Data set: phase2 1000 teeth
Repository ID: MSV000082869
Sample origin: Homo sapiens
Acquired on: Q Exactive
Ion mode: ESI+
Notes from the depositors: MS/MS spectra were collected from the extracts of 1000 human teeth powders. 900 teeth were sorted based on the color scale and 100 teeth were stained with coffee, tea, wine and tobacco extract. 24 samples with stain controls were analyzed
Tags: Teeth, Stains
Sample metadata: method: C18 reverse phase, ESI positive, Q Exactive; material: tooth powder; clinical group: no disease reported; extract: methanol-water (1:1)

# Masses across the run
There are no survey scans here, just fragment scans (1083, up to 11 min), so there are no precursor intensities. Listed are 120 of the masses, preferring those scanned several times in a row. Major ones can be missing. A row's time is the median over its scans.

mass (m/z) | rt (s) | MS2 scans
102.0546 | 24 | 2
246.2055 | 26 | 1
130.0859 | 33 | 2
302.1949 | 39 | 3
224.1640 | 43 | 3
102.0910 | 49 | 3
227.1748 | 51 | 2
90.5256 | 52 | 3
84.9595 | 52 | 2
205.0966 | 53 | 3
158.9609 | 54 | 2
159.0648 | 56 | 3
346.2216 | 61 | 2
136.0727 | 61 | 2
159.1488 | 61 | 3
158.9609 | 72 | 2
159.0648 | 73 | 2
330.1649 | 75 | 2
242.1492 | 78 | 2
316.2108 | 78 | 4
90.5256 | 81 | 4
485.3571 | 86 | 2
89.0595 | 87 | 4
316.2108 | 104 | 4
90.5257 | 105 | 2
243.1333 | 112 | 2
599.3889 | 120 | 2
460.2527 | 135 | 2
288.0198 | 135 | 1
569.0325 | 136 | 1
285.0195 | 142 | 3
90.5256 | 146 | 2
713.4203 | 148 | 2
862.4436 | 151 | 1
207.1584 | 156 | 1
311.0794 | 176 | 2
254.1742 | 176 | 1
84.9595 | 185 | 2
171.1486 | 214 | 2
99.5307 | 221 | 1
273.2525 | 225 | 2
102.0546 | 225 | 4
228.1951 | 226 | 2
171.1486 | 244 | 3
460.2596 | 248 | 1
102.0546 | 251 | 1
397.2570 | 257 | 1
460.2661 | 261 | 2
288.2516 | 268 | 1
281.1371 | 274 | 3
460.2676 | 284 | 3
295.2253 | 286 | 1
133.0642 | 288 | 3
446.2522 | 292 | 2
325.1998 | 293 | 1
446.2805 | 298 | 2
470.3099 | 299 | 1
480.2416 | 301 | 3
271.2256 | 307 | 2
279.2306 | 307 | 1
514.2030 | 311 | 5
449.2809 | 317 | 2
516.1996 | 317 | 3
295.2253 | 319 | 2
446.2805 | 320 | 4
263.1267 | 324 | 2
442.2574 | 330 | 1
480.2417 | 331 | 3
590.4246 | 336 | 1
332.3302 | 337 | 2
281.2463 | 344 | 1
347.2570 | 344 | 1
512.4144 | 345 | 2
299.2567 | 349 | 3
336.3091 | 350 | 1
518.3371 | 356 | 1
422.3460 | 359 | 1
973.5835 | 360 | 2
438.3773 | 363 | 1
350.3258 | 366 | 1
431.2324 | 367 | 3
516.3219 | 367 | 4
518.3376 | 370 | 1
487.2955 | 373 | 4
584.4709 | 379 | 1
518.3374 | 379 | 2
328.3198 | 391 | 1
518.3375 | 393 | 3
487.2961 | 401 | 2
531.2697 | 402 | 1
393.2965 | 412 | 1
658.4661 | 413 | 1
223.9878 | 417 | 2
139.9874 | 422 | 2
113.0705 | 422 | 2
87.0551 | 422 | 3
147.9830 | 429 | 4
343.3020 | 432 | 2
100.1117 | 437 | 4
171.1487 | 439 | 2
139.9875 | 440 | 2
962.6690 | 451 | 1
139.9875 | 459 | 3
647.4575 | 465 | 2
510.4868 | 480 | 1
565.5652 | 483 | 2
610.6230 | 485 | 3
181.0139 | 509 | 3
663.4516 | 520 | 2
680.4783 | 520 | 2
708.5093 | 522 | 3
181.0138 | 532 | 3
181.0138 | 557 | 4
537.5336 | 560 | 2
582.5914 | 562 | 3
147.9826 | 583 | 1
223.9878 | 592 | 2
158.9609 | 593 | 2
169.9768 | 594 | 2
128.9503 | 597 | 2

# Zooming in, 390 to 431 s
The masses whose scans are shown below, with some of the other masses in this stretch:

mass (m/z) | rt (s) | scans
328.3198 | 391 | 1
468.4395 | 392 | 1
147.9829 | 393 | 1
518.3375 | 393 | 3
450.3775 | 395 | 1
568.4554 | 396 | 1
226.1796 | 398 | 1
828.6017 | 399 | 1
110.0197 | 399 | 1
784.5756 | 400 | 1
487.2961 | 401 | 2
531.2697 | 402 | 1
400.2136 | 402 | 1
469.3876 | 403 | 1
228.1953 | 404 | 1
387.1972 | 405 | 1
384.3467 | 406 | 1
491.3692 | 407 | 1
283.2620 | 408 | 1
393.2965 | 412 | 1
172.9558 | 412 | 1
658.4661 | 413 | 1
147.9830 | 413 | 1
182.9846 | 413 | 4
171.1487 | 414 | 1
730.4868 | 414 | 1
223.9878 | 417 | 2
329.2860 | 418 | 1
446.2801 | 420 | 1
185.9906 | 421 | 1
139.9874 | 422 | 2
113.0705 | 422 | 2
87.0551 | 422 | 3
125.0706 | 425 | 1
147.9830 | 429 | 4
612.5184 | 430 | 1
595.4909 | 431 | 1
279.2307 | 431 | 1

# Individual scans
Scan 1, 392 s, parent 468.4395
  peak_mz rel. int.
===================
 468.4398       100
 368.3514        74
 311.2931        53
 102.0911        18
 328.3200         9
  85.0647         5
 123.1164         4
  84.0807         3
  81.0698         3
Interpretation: [M+H]+ of C29H57NO3; probably CCCCCCCCCCCCCCCCCC(=O)OCCN1C(C)(C)CC(O)CC1(C)C or a near isomer. Class: Fatty Acyls.
Peak assignments:
  84.0807 C5H10N+
  85.0647 C5H9O+
  102.0911 C5H12NO+
  123.1164 C9H15+
  311.2931 C20H39O2+
  328.3200 C20H42NO2+
  368.3514 C23H46NO2+
  468.4398 C29H58NO3+ (precursor)

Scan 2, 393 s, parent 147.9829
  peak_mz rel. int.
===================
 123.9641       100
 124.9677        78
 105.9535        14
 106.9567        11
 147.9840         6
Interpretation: Reads as inorganic or metal-containing ion.

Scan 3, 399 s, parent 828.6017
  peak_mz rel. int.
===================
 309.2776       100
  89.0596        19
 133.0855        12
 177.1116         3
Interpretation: [M+NH4]+ of C42H82O14; a weak lead is CCCCCCCCC=CCCCCCCCC(=O)OCCOCCOCCOCCOCCOCCOCCOCCOCCOCCOCCOCCO or something close to it.
Peak assignments:
  89.0596 C4H9O2+
  133.0855 C6H13O3+
  309.2776 C20H37O2+

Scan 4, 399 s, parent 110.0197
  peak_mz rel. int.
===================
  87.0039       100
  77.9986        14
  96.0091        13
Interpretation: Reads as inorganic or metal-containing ion. This scan alone may not settle the call.

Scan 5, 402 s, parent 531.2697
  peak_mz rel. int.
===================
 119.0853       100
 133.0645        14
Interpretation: Likely formula C31H40O6 ([M+Na]+, ion C31H40NaO6+). This ion alone may not settle the call.
Peak assignments:
  119.0853 C9H11+
  133.0645 C9H9O+

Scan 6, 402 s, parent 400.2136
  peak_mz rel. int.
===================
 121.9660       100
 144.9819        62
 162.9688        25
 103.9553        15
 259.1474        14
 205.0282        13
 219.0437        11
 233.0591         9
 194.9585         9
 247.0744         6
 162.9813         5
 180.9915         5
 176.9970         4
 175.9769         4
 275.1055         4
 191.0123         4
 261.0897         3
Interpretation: Tentative formulas, best first: C20H34NO5S+, score 0.29. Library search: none.

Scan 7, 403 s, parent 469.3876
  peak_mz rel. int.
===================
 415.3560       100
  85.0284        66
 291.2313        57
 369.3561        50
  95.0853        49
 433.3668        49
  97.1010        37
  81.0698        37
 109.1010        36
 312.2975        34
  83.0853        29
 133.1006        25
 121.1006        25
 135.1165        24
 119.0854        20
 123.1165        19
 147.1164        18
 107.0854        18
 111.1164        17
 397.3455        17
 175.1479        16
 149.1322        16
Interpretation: Ion formula probably C28H53O5+. This scan alone may not settle the call.
Peak assignments:
  81.0698 C6H9+
  83.0853 C6H11+
  85.0284 C4H5O2+
  95.0853 C7H11+
  97.1010 C7H13+
  107.0854 C8H11+
  109.1010 C8H13+
  111.1164 C8H15+
  119.0854 C9H11+
  121.1006 C9H13+
  123.1165 C9H15+
  133.1006 C10H13+
  135.1165 C10H15+
  147.1164 C11H15+
  149.1322 C11H17+
  175.1479 C13H19+
  397.3455 C28H45O+
  415.3560 C28H47O2+ (3 H2O lost)
  433.3668 C28H49O3+ (2 H2O lost)

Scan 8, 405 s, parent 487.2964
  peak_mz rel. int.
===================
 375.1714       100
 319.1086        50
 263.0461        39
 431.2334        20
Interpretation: Tentatively CC(C)(C)c1cc2c(c(C(C)(C)C)c1)OP(=O)(O)Oc1c(cc(C(C)(C)C)cc1C(C)(C)C)C2 (C29H43O4P, [M+H]+). Class: Organic phosphoric acids and derivatives.
Structure candidates for C29H43O4P [M+H]+, most likely first:
  CC(C)(C)c1cc2c(c(C(C)(C)C)c1)OP(=O)(O)Oc1c(cc(C(C)(C)C)cc1C(C)(C)C)C2, p=0.54
  CC(C)(C)c1ccc2c(C(C)(C)C)c1Cc1c(C(C)(C)C)ccc(c1C(C)(C)C)OP(=O)(O)O2, p=0.04
  COP1(=O)Oc2c(cc(C(C)(C)C)cc2C(C)(C)C)-c2cc(C(C)(C)C)cc(C(C)(C)C)c2O1, p=0.04
  CC(C)(C)c1cc2c(c(C(C)(C)C)c1)Cc1c(cc(C(C)(C)C)cc1C(C)(C)C)OP(=O)(O)O2, p=0.04
  something else, p=0.34
Peak assignments:
  263.0461 C13H12O4P+
  319.1086 C17H20O4P+
  375.1714 C21H28O4P+
  431.2334 C25H36O4P+ (C4H8 lost)

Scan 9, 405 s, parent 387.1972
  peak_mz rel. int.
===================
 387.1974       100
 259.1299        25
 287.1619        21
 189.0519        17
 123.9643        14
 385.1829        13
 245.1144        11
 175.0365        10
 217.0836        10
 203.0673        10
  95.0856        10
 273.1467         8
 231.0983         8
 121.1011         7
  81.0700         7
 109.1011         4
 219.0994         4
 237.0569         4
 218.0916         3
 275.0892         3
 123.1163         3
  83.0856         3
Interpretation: Low-mass fragments fit 123.1163 C9H15+, 121.1011 C9H13+, 109.1011 C8H13+, 95.0856 C7H11+, 83.0856 C6H11+, 81.0700 C6H9+. Formula: undetermined. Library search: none.

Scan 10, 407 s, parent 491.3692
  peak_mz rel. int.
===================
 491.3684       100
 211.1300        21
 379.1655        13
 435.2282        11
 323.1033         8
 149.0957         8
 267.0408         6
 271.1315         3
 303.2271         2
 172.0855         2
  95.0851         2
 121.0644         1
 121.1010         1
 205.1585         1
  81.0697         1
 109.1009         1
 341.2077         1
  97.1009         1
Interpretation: Ion formula probably C28H52NaO5+. This scan alone may not settle the call.

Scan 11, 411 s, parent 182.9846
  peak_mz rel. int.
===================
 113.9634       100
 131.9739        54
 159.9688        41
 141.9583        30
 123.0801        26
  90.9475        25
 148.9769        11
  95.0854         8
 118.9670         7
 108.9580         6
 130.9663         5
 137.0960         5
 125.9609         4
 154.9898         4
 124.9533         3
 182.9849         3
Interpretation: Reads as inorganic or metal-containing ion.

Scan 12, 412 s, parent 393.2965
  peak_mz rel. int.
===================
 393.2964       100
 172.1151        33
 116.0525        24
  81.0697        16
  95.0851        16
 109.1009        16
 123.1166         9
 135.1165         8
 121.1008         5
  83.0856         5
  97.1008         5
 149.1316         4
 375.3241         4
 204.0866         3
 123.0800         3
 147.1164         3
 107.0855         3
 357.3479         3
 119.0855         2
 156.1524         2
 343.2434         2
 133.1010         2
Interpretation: Ion formula probably C22H42NaO4+. This scan alone may not settle the call.
Peak assignments:
  81.0697 C6H9+
  83.0856 C6H11+
  95.0851 C7H11+
  97.1008 C7H13+
  107.0855 C8H11+
  109.1009 C8H13+
  119.0855 C9H11+
  121.1008 C9H13+
  123.0800 C8H11O+
  123.1166 C9H15+
  133.1010 C10H13+
  135.1165 C10H15+
  147.1164 C11H15+
  149.1316 C11H17+
  393.2964 C22H42NaO4+ (precursor)

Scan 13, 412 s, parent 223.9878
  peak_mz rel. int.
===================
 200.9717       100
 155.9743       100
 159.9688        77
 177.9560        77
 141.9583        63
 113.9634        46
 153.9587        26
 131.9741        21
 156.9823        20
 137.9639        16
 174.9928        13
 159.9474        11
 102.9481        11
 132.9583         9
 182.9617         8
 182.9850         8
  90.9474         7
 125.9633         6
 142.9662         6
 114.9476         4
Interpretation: Reads as inorganic or metal-containing ion.

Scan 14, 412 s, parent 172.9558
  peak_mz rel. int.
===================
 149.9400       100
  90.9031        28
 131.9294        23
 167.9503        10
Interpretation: Reads as inorganic or metal-containing ion.

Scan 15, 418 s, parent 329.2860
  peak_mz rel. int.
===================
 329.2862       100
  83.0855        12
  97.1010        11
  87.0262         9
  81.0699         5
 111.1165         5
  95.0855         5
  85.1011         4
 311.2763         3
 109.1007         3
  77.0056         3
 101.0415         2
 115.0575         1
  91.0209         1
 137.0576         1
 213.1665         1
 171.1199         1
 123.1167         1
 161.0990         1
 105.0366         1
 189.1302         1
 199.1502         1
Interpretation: Likely formula C20H40OS ([M+H]+, ion C20H41OS+).
Peak assignments:
  77.0056 C2H5OS+
  81.0699 C6H9+
  83.0855 C6H11+
  85.1011 C6H13+
  87.0262 C4H7S+
  91.0209 C3H7OS+
  95.0855 C7H11+
  97.1010 C7H13+
  101.0415 C5H9S+
  105.0366 C4H9OS+
  109.1007 C8H13+
  111.1165 C8H15+
  115.0575 C6H11S+
  123.1167 C9H15+
  161.0990 C8H17OS+
  171.1199 C10H19S+
  189.1302 C10H21OS+
  199.1502 C12H23S+
  213.1665 C13H25S+
  311.2763 C20H39S+ (H2O lost)
  329.2862 C20H41OS+ (precursor)

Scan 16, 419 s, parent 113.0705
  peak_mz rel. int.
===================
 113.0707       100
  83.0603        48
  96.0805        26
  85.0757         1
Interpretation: Likely formula C5H8N2O ([M+H]+, ion C5H9N2O+).
Structure candidates for C5H8N2O [M+H]+, most likely first:
  (1-methylpyrazol-4-yl)methanol, Cn1cc(CO)cn1, p=0.04
  2H-pyrimidin-1-ylmethanol, OCN1C=CC=NC1, p=0.04
  (2-methylpyrazol-3-yl)methanol, Cn1nccc1CO, p=0.04
  (4-methylpyrazol-1-yl)methanol, Cc1cnn(CO)c1, p=0.04
  something else, p=0.84
Peak assignments:
  83.0603 C4H7N2+ (CH2O lost)
  113.0707 C5H9N2O+ (precursor)

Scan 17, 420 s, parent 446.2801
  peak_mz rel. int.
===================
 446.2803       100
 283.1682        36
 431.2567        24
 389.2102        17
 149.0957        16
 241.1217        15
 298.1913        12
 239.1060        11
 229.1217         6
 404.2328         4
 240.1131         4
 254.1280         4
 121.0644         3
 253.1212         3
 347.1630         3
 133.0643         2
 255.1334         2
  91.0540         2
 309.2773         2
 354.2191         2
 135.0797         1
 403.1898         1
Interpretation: Tentatively Strepthonium A, CC(C)(C)CC(C)(C)c1ccc(OCCOCC[N+](C)(C)Cc2ccccc2)c(Cl)c1 (C27H41ClNO2, [M]+). Class: Benzene and substituted derivatives. This scan alone may not settle the call.
Structure candidates for C27H41ClNO2 [M]+, most likely first:
  Strepthonium A, CC(C)(C)CC(C)(C)c1ccc(OCCOCC[N+](C)(C)Cc2ccccc2)c(Cl)c1, p=0.58
  something else, p=0.42
Peak assignments:
  91.0540 C7H7+
  121.0644 C8H9O+
  133.0643 C9H9O+
  135.0797 C9H11O+
  149.0957 C10H13O+
  229.1217 C15H17O2+
  239.1060 C16H15O2+
  240.1131 C16H16O2+•
  241.1217 C16H17O2+
  283.1682 C19H23O2+
  298.1913 C17H29ClNO+
  309.2773 C20H37O2+
  354.2191 C20H33ClNO2+ (C7H8 lost)
  389.2102 C23H32ClNO2+•
  404.2328 C24H35ClNO2+ (C3H6 lost)
  431.2567 C26H38ClNO2+•
  446.2803 C27H41ClNO2+ (precursor)

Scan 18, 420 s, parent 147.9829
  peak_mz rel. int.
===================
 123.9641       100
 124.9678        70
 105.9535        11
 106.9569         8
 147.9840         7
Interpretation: Reads as inorganic or metal-containing ion.

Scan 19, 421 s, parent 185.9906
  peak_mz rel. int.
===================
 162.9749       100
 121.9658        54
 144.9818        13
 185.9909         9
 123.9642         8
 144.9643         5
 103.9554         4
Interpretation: Reads as inorganic or metal-containing ion.

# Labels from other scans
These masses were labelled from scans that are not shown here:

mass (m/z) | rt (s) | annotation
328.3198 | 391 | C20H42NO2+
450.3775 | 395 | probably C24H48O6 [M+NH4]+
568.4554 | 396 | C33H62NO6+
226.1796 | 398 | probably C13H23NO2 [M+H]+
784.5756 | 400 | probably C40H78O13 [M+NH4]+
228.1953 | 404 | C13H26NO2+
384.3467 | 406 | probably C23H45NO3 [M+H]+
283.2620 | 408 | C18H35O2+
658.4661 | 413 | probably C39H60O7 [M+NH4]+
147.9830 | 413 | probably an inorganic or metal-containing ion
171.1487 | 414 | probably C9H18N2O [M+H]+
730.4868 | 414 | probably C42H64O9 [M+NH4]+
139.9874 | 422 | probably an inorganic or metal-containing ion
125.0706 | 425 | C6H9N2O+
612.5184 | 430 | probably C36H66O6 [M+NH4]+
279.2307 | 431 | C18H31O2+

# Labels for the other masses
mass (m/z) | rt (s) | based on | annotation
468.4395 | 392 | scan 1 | likely CCCCCCCCCCCCCCCCCC(=O)OCCN1C(C)(C)CC(O)CC1(C)C or an isomer, C29H57NO3 [M+H]+, usually a lab contaminant
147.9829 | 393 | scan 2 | probably an inorganic or metal-containing ion
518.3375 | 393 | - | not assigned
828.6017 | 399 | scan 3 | tentatively CCCCCCCCC=CCCCCCCCC(=O)OCCOCCOCCOCCOCCOCCOCCOCCOCCOCCOCCOCCO or an isomer, C42H82O14 [M+NH4]+, usually a lab contaminant
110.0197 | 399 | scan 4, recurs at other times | probably an inorganic or metal-containing ion (perhaps background, or a peak's tail)
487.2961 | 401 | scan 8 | tentatively CC(C)(C)c1cc2c(c(C(C)(C)C)c1)OP(=O)(O)Oc1c(cc(C(C)(C)C)cc1C(C)(C)C)C2, C29H43O4P [M+H]+, usually a lab contaminant
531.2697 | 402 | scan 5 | probably C31H40O6 [M+Na]+
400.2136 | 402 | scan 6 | not assigned
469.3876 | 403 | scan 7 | tentatively C28H53O5+
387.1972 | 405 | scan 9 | not assigned
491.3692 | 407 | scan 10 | tentatively C28H52NaO5+
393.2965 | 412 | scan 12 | tentatively C22H42NaO4+
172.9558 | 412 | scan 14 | probably an inorganic or metal-containing ion
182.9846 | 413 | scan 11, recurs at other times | probably an inorganic or metal-containing ion (perhaps background, or a peak's tail)
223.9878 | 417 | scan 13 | probably an inorganic or metal-containing ion
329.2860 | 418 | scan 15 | probably C20H40OS [M+H]+
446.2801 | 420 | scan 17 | tentatively Strepthonium A, C27H41ClNO2 [M]+
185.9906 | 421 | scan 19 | probably an inorganic or metal-containing ion
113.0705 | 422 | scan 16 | probably C5H8N2O [M+H]+
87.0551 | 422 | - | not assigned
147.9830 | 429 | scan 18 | probably an inorganic or metal-containing ion
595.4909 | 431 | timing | probably [M+H]+ of the molecule that gives 612.5184 (C36H66O6)

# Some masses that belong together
- At 430 s, 2 masses probably come from one molecule, C36H66O6: 612.5184 [M+NH4]+ and 595.4909 [M+H]+.